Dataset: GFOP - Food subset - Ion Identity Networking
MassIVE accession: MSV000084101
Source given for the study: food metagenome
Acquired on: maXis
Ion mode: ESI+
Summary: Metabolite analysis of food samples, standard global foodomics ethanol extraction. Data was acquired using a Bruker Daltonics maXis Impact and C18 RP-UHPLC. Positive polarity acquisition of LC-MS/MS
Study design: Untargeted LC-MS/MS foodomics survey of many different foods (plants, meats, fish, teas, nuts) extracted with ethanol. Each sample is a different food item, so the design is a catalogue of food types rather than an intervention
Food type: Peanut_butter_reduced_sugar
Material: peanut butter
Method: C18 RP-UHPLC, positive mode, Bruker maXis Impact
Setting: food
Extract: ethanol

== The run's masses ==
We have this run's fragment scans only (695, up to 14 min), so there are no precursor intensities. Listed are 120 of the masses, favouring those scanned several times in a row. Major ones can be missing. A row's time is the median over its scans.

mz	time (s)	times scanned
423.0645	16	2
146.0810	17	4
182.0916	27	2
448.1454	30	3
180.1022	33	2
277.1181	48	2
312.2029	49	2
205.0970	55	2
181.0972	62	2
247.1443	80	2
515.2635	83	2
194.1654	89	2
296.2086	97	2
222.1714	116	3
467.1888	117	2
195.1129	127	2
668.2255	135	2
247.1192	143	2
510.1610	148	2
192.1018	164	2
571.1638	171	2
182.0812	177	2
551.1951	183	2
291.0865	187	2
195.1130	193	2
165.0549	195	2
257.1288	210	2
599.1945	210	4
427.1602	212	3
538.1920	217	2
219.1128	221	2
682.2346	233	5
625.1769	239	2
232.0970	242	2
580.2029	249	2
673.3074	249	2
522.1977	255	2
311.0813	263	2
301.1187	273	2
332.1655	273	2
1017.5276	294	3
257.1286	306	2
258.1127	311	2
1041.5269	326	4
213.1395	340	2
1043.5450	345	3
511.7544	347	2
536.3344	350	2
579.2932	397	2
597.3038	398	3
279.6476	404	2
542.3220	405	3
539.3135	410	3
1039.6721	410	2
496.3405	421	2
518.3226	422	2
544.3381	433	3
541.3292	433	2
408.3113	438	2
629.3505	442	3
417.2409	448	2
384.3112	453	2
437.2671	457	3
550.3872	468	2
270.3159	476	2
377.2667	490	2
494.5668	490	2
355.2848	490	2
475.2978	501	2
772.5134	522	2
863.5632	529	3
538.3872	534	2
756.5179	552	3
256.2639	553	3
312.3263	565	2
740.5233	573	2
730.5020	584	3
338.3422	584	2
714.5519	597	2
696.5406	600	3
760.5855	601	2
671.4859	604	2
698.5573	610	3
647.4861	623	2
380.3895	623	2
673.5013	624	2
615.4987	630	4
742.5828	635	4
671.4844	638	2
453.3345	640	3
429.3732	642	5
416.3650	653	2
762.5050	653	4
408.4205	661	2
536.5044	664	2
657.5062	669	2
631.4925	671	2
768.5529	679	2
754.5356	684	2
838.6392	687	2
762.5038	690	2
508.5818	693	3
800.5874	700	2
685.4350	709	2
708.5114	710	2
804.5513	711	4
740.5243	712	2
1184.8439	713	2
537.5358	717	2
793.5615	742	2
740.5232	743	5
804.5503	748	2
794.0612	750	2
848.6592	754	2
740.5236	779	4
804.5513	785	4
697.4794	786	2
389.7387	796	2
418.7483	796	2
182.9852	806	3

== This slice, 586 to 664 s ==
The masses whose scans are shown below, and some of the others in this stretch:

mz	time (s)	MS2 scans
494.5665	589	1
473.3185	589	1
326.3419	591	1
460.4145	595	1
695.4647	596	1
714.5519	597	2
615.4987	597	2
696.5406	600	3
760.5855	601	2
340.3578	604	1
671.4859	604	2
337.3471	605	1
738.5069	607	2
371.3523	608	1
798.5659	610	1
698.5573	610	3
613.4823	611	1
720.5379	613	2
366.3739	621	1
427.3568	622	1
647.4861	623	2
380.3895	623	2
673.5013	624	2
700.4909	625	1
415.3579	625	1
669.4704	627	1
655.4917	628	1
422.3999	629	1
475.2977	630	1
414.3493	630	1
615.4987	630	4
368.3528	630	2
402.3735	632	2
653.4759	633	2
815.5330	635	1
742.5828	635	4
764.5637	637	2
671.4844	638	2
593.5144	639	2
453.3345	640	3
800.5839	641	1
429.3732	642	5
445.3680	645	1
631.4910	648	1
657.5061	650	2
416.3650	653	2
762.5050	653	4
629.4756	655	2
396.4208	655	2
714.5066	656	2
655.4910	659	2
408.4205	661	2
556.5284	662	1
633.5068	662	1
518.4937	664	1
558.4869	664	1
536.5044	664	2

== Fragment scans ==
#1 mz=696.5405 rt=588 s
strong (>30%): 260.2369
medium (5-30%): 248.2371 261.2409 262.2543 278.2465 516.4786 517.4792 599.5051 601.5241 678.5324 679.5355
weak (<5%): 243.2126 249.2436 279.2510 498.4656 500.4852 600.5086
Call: Likely formula C40H73NO8 ([M+H]+, ion C40H74NO8+). (p = 0.98). Class: Sphingolipids.
Assigned peaks:
  678.5324 = C40H72NO7+
  599.5051 = C39H67O4+
  516.4786 = C34H62NO2+
  278.2465 = C18H32NO+
  260.2369 = C18H30N+
  248.2371 = C17H30N+

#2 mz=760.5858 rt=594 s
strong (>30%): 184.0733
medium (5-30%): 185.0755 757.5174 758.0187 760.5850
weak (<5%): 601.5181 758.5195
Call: phosphatidylcholine; PC 34:1; C42H82NO8P; [M+H]+. Only the total of carbons and double bonds is known.
Assigned peaks:
  760.5850 = C42H83NO8P+ precursor
  601.5181 = C39H69O4+
  184.0733 = C5H15NO4P+

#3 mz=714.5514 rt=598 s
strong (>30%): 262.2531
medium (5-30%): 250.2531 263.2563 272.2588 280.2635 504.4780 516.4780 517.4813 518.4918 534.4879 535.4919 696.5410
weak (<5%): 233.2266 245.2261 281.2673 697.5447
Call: A weak lead: HexCer 34:2;O3, C40H75NO9, [M+H]+. (p = 0.53).
Assigned peaks:
  696.5410 = C40H74NO8+
  534.4879 = C34H64NO3+
  518.4918 = C34H64NO2+
  516.4780 = C34H62NO2+
  504.4780 = C33H62NO2+
  280.2635 = C18H34NO+
  272.2588 = C16H34NO2+
  262.2531 = C18H32N+
  250.2531 = C17H32N+
  233.2266 = C17H29+

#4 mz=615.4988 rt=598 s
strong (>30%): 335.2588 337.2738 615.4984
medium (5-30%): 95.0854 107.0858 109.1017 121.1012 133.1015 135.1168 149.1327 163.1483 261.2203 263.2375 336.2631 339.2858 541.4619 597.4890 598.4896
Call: Tentative composition C39H67O5+.
Assigned peaks:
  615.4984 = C39H67O5+ precursor
  597.4890 = C39H65O4+
  541.4619 = C36H61O3+
  337.2738 = C21H37O3+
  335.2588 = C21H35O3+
  263.2375 = C18H31O+
  261.2203 = C18H29O+
  163.1483 = C12H19+
  149.1327 = C11H17+
  135.1168 = C10H15+
  133.1015 = C10H13+
  121.1012 = C9H13+
  109.1017 = C8H13+
  107.0858 = C8H11+
  95.0854 = C7H11+

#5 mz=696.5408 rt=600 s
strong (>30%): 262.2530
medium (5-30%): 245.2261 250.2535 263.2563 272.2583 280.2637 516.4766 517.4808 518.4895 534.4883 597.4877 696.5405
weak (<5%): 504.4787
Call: Elutes with scan 3, and the two masses fit one molecule, C40H75NO9, as [M+H]+ there and [M+H-H2O]+ here. So this ion is probably C40H74NO8+.
Assigned peaks:
  696.5405 = C40H74NO8+ precursor
  597.4877 = C39H65O4+
  534.4883 = C34H64NO3+
  516.4766 = C34H62NO2+
  280.2637 = C18H34NO+
  272.2583 = C16H34NO2+
  262.2530 = C18H32N+
  250.2535 = C17H32N+
  245.2261 = C18H29+

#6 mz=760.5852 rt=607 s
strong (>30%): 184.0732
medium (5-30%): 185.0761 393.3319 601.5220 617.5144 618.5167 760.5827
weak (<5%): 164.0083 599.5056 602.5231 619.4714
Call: Lipid: PC 34:1 (C42H82NO8P, [M+H]+).
Assigned peaks:
  760.5827 = C42H83NO8P+ precursor
  619.4714 = C34H68O7P+
  617.5144 = C39H69O5+
  184.0732 = C5H15NO4P+

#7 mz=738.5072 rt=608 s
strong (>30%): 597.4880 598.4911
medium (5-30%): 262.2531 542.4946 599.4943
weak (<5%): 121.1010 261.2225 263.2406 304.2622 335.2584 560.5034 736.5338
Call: PE 36:5, C41H72NO8P, [M+H]+; phosphatidylethanolamine by its class-specific fragments.
Assigned peaks:
  597.4880 = C39H65O4+
  542.4946 = C36H64NO2+
  262.2531 = C18H32N+

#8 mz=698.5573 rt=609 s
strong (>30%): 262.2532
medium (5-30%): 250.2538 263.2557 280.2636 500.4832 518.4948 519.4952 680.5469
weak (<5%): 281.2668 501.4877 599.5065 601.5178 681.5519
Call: Likely formula C40H75NO8 ([M+H]+, ion C40H76NO8+). (p = 0.99). Class: Sphingolipids.
Assigned peaks:
  680.5469 = C40H74NO7+
  518.4948 = C34H64NO2+
  501.4877 = C31H65O4+
  500.4832 = C34H62NO+
  280.2636 = C18H34NO+
  262.2532 = C18H32N+
  250.2538 = C17H32N+

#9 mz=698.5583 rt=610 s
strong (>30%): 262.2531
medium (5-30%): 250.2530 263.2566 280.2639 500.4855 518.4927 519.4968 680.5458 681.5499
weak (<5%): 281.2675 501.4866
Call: Likely formula C40H75NO8 ([M+H]+, ion C40H76NO8+). (p = 0.99).
Assigned peaks:
  680.5458 = C40H74NO7+
  518.4927 = C34H64NO2+
  280.2639 = C18H34NO+
  262.2531 = C18H32N+
  250.2530 = C17H32N+

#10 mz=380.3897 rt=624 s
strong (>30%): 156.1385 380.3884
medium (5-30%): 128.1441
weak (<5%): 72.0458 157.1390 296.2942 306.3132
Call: Composition C25H50NO+; not identified further. (p = 0.96).
Assigned peaks:
  380.3884 = C25H50NO+ precursor
  296.2942 = C19H38NO+
  156.1385 = C9H18NO+
  128.1441 = C8H18N+

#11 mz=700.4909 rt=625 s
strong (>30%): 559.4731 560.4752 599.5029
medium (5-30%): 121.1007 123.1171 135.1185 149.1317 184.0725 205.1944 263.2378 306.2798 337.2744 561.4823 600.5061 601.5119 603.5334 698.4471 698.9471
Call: Composition C38H71NO8P+; not identified further. (p = 1.00). Class: Glycerophospholipids.
Assigned peaks:
  559.4731 = C36H63O4+
  337.2744 = C21H37O3+
  306.2798 = C20H36NO+
  263.2378 = C18H31O+
  205.1944 = C15H25+
  184.0725 = C5H15NO4P+
  149.1317 = C11H17+
  123.1171 = C9H15+
  121.1007 = C9H13+

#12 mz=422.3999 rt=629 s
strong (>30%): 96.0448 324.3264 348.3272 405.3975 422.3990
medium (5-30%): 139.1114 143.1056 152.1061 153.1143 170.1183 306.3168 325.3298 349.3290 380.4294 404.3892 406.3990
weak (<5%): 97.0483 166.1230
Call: Tentative composition C27H52NO2+. (p = 0.65).
Assigned peaks:
  422.3990 = C27H52NO2+ precursor
  404.3892 = C27H50NO+
  348.3272 = C23H42NO+
  324.3264 = C21H42NO+
  170.1183 = C9H16NO2+
  166.1230 = C10H16NO+
  152.1061 = C9H14NO+
  143.1056 = C8H15O2+
  139.1114 = C9H15O+
  96.0448 = C5H6NO+

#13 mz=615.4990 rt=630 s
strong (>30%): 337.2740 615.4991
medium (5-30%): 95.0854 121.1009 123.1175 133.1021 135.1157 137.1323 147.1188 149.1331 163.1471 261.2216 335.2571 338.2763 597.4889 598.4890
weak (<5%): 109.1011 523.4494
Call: Tentative composition C39H67O5+.
Assigned peaks:
  615.4991 = C39H67O5+ precursor
  597.4889 = C39H65O4+
  523.4494 = C36H59O2+
  337.2740 = C21H37O3+
  335.2571 = C21H35O3+
  261.2216 = C18H29O+
  163.1471 = C12H19+
  149.1331 = C11H17+
  137.1323 = C10H17+
  135.1157 = C10H15+
  123.1175 = C9H15+
  121.1009 = C9H13+
  109.1011 = C8H13+
  95.0854 = C7H11+

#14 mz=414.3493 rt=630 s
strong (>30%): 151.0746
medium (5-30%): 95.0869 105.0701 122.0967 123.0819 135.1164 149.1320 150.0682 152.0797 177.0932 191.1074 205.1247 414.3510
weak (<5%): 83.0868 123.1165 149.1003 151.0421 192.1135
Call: By mass alone: 149.1320 C11H17+, 135.1164 C10H15+, 122.0967 C8H12N+, 105.0701 C8H9+. No confident formula. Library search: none.

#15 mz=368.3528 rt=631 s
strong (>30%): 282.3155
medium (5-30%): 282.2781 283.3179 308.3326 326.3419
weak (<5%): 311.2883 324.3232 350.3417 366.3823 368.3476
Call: Composition C23H46NO2+; not identified further. (p = 0.99).
Assigned peaks:
  368.3476 = C23H46NO2+ precursor
  326.3419 = C21H44NO+
  282.3155 = C19H40N+
  282.2781 = C18H36NO+

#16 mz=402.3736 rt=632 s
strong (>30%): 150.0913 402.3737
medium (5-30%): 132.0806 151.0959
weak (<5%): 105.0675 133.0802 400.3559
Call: Likely formula C27H47NO ([M+H]+, ion C27H48NO+). (p = 0.78).
Candidates for C27H47NO [M+H]+, with the chance of each:
  N-octadecyl-3-phenylpropanamide, CCCCCCCCCCCCCCCCCCNC(=O)CCc1ccccc1, p=0.18
  CCCCCCCCCCCCCCCCCCNC(=O)c1ccc(CC)cc1 (in silico), p=0.11
  none of these, p=0.71
Assigned peaks:
  402.3737 = C27H48NO+ precursor
  150.0913 = C9H12NO+
  132.0806 = C9H10N+

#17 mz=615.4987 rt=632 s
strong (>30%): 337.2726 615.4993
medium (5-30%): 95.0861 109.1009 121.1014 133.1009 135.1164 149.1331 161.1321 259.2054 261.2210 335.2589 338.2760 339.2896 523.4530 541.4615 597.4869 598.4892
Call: Tentative composition C39H67O5+.
Assigned peaks:
  615.4993 = C39H67O5+ precursor
  597.4869 = C39H65O4+
  541.4615 = C36H61O3+
  339.2896 = C21H39O3+
  337.2726 = C21H37O3+
  335.2589 = C21H35O3+
  261.2210 = C18H29O+
  259.2054 = C18H27O+
  161.1321 = C12H17+
  149.1331 = C11H17+
  135.1164 = C10H15+
  133.1009 = C10H13+
  121.1014 = C9H13+
  109.1009 = C8H13+
  95.0861 = C7H11+

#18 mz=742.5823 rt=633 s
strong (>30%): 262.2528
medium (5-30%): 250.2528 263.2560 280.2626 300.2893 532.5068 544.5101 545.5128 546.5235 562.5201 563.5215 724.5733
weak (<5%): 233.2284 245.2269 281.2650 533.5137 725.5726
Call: Likely formula C42H79NO9 ([M+H]+, ion C42H80NO9+). (p = 1.00).
Assigned peaks:
  724.5733 = C42H78NO8+
  562.5201 = C36H68NO3+
  546.5235 = C36H68NO2+
  544.5101 = C36H66NO2+
  532.5068 = C35H66NO2+
  300.2893 = C18H38NO2+
  280.2626 = C18H34NO+
  262.2528 = C18H32N+
  250.2528 = C17H32N+
  245.2269 = C18H29+

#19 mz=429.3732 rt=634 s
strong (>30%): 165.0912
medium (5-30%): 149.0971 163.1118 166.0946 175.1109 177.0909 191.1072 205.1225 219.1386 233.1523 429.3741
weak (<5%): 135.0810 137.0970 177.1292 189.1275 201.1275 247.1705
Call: Composition C29H49O2+; not identified further. (p = 0.96).
Assigned peaks:
  429.3741 = C29H49O2+ precursor
  219.1386 = C14H19O2+
  205.1225 = C13H17O2+
  191.1072 = C12H15O2+
  177.0909 = C11H13O2+
  175.1109 = C12H15O+
  165.0912 = C10H13O2+
  163.1118 = C11H15O+
  135.0810 = C9H11O+

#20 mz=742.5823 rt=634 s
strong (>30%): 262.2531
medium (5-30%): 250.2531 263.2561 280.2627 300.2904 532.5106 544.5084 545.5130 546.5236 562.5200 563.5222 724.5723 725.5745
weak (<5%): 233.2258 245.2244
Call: Likely formula C42H79NO9 ([M+H]+, ion C42H80NO9+). (p = 1.00).
Assigned peaks:
  724.5723 = C42H78NO8+
  562.5200 = C36H68NO3+
  546.5236 = C36H68NO2+
  544.5084 = C36H66NO2+
  532.5106 = C35H66NO2+
  300.2904 = C18H38NO2+
  280.2627 = C18H34NO+
  262.2531 = C18H32N+
  250.2531 = C17H32N+

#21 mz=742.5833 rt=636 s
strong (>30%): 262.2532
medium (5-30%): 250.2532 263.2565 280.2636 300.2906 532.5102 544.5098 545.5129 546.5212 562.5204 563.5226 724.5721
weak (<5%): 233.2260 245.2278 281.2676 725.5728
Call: Likely formula C42H79NO9 ([M+H]+, ion C42H80NO9+). (p = 1.00).
Assigned peaks:
  724.5721 = C42H78NO8+
  562.5204 = C36H68NO3+
  544.5098 = C36H66NO2+
  532.5102 = C35H66NO2+
  300.2906 = C18H38NO2+
  280.2636 = C18H34NO+
  262.2532 = C18H32N+
  250.2532 = C17H32N+

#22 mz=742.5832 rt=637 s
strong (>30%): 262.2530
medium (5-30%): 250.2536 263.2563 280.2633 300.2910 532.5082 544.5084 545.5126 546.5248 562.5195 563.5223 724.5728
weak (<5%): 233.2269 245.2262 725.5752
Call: Likely formula C42H79NO9 ([M+H]+, ion C42H80NO9+). (p = 1.00).
Assigned peaks:
  724.5728 = C42H78NO8+
  562.5195 = C36H68NO3+
  546.5248 = C36H68NO2+
  544.5084 = C36H66NO2+
  532.5082 = C35H66NO2+
  280.2633 = C18H34NO+
  262.2530 = C18H32N+
  250.2536 = C17H32N+
  245.2262 = C18H29+

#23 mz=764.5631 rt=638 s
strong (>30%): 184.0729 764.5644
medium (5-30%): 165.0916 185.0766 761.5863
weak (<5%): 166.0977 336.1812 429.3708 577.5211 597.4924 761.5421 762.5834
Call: Elutes with scan 18, and together they fit one molecule, C42H79NO9, as [M+H]+ there and [M+Na]+ here. Going by this scan only: ether phosphatidylcholine; PC O-36:6; C44H78NO7P; [M+H]+.
Assigned peaks:
  764.5644 = C44H79NO7P+ precursor
  429.3708 = C29H49O2+
  184.0729 = C5H15NO4P+
  165.0916 = C10H13O2+

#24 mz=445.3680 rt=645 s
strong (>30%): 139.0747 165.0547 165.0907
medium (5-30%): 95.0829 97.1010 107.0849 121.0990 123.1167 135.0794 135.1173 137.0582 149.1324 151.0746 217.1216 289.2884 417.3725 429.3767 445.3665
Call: Composition C29H49O3+; not identified further. (p = 0.98).
Candidates for C29H48O3 [M+H]+, with the chance of each:
  Cc1c(C)c2c(c(C=O)c1O)CCC(C)(CCCC(C)CCCC(C)CCCC(C)C)O2, p=0.08
  CC(=CCC1=C(C)C(=O)C2(C)OC2(C)C1=O)CCCC(C)CCCC(C)CCCC(C)C, p=0.04
  none of these, p=0.88
Assigned peaks:
  445.3665 = C29H49O3+ precursor
  417.3725 = C28H49O2+
  289.2884 = C21H37+
  217.1216 = C14H17O2+
  165.0907 = C10H13O2+
  165.0547 = C9H9O3+
  151.0746 = C9H11O2+
  149.1324 = C11H17+
  139.0747 = C8H11O2+
  135.1173 = C10H15+
  135.0794 = C9H11O+
  123.1167 = C9H15+
  107.0849 = C8H11+
  97.1010 = C7H13+

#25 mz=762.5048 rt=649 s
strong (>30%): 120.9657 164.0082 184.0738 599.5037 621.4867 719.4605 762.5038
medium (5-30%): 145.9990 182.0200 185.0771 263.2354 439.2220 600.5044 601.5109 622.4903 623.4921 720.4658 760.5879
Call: Composition C41H74NNaO8P+; not identified further. (p = 0.95).
Assigned peaks:
  762.5038 = C41H74NNaO8P+ precursor
  719.4605 = C39H69NaO8P+
  599.5037 = C39H67O4+
  439.2220 = C21H37NaO6P+
  263.2354 = C16H32NaO+
  164.0082 = C2H8NNaO4P+

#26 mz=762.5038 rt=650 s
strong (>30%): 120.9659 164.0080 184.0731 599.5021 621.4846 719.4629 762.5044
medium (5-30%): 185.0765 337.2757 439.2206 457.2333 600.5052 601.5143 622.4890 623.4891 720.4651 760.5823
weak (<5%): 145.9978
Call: Composition C41H74NNaO8P+; not identified further. (p = 0.95).
Assigned peaks:
  762.5044 = C41H74NNaO8P+ precursor
  719.4629 = C39H69NaO8P+
  621.4846 = C39H66NaO4+
  601.5143 = C37H70NaO4+
  439.2206 = C21H37NaO6P+
  164.0080 = C2H8NNaO4P+
  145.9978 = C2H6NNaO3P+

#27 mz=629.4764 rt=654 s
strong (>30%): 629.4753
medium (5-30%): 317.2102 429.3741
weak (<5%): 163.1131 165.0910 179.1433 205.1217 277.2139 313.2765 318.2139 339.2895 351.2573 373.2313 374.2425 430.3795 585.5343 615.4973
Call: Tentative composition C37H66NaO6+.
Assigned peaks:
  629.4753 = C37H66NaO6+ precursor
  429.3741 = C29H49O2+
  374.2425 = C21H35NaO4+•
  339.2895 = C21H39O3+
  317.2102 = C20H29O3+
  277.2139 = C16H30NaO2+
  205.1217 = C13H17O2+
  179.1433 = C12H19O+
  165.0910 = C10H13O2+

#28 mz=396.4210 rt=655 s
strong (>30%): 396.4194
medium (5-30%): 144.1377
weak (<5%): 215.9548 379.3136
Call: Composition C26H54NO+; not identified further. (p = 0.92).
Candidates for C26H53NO [M+H]+, with the chance of each:
  N-octadecyloctanamide, CCCCCCCCCCCCCCCCCCNC(=O)CCCCCCC, p=0.20
  CCCCCCCCCCCCCCCCCCNC(=O)C(CCC)CCC (in silico), p=0.04
  none of these, p=0.76
Assigned peaks:
  396.4194 = C26H54NO+ precursor
  144.1377 = C8H18NO+

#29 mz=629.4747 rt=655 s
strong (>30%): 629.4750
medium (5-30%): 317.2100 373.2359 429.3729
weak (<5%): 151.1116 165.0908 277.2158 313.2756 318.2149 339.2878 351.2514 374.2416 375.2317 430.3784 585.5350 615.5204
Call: Tentative composition C37H66NaO6+.
Assigned peaks:
  629.4750 = C37H66NaO6+ precursor
  429.3729 = C29H49O2+
  373.2359 = C21H34NaO4+
  317.2100 = C20H29O3+
  277.2158 = C18H29O2+
  165.0908 = C10H13O2+

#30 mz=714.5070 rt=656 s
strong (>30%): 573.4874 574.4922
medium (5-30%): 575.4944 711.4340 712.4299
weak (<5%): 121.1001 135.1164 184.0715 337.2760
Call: phosphatidylethanolamine; PE 34:3; C39H72NO8P; [M+H]+.
Assigned peaks:
  573.4874 = C37H65O4+
  121.1001 = C9H13+

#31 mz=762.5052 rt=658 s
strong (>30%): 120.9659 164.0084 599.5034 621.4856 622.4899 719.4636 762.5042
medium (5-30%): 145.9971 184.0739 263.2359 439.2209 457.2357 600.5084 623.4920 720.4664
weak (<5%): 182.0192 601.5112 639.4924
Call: Composition C41H74NNaO8P+; not identified further. (p = 0.95).
Assigned peaks:
  762.5042 = C41H74NNaO8P+ precursor
  719.4636 = C39H69NaO8P+
  599.5034 = C39H67O4+
  457.2357 = C23H38O7P+
  439.2209 = C21H37NaO6P+
  263.2359 = C18H31O+
  182.0192 = C2H10NNaO5P+
  164.0084 = C2H8NNaO4P+
  145.9971 = C2H6NNaO3P+

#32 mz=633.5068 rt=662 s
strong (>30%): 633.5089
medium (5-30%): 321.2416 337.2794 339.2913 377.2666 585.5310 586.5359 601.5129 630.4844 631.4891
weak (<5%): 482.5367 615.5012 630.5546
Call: Tentative composition C39H69O6+. This ion alone may not settle the call.

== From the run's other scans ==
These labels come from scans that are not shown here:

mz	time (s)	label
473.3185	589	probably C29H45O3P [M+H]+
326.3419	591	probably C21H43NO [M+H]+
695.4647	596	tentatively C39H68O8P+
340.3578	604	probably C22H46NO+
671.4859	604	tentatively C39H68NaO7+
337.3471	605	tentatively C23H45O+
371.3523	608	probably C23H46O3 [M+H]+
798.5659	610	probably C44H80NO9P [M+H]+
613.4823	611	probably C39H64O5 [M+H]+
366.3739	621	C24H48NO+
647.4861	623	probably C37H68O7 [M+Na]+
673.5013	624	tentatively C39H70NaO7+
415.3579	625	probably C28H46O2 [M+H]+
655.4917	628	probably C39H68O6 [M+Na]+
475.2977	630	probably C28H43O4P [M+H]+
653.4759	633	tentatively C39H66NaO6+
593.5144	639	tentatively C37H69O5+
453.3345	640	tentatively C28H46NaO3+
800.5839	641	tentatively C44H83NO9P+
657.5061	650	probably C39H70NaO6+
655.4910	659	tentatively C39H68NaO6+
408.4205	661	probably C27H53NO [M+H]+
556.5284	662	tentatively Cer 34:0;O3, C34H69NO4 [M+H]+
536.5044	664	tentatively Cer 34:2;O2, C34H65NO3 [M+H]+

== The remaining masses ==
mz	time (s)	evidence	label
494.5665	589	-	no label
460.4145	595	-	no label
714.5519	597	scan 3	tentatively HexCer 34:2;O3, C40H75NO9 [M+H]+
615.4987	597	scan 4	tentatively C39H67O5+
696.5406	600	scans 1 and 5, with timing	probably [M+H-H2O]+ of the molecule that gives 714.5519 (tentatively HexCer 34:2;O3)
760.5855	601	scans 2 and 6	PC 34:1, C42H82NO8P [M+H]+
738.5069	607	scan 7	PE 36:5, C41H72NO8P [M+H]+
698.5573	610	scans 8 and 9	probably C40H75NO8 [M+H]+
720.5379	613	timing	probably [M+Na]+ of the molecule that gives 698.5573 (C40H75NO8)
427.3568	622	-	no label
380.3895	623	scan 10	C25H50NO+
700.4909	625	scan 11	C38H71NO8P+
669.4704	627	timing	probably [M+2Na-H]+ of the molecule that gives 647.4861 (C37H68O7)
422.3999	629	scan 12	tentatively C27H52NO2+
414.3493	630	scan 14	no label
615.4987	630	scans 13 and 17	tentatively C39H67O5+
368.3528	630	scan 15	C23H46NO2+
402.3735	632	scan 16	probably C27H47NO [M+H]+
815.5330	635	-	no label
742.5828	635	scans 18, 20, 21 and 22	probably C42H79NO9 [M+H]+
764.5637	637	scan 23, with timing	PC O-36:6, C44H78NO7P [M+H]+, though it may just be [M+Na]+ of the molecule that gives 742.5828 (C42H79NO9)
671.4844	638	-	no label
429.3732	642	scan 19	C29H49O2+
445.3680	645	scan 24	C29H49O3+
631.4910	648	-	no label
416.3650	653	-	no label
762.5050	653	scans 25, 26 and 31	C41H74NNaO8P+
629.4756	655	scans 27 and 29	tentatively C37H66NaO6+
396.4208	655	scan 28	C26H54NO+
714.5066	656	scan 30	PE 34:3, C39H72NO8P [M+H]+
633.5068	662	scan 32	tentatively C39H69O6+
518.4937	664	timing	probably [M+H-H2O]+ of the molecule that gives 536.5044 (tentatively Cer 34:2;O2)
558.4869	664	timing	probably [M+Na]+ of the molecule that gives 536.5044 (tentatively Cer 34:2;O2)

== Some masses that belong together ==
- At 597 s, 2 masses probably come from one molecule, tentatively HexCer 34:2;O3 (C40H75NO9): 714.5519 [M+H]+ and 696.5406 [M+H-H2O]+.
- At 610 s, 2 masses probably come from one molecule, C40H75NO8: 698.5573 [M+H]+ and 720.5379 [M+Na]+.
- At 623 s, 2 masses probably come from one molecule, C37H68O7: 647.4861 [M+Na]+ and 669.4704 [M+2Na-H]+.
- At 664 s, 3 masses probably come from one molecule, tentatively Cer 34:2;O2 (C34H65NO3): 536.5044 [M+H]+, 558.4869 [M+Na]+ and 518.4937 [M+H-H2O]+.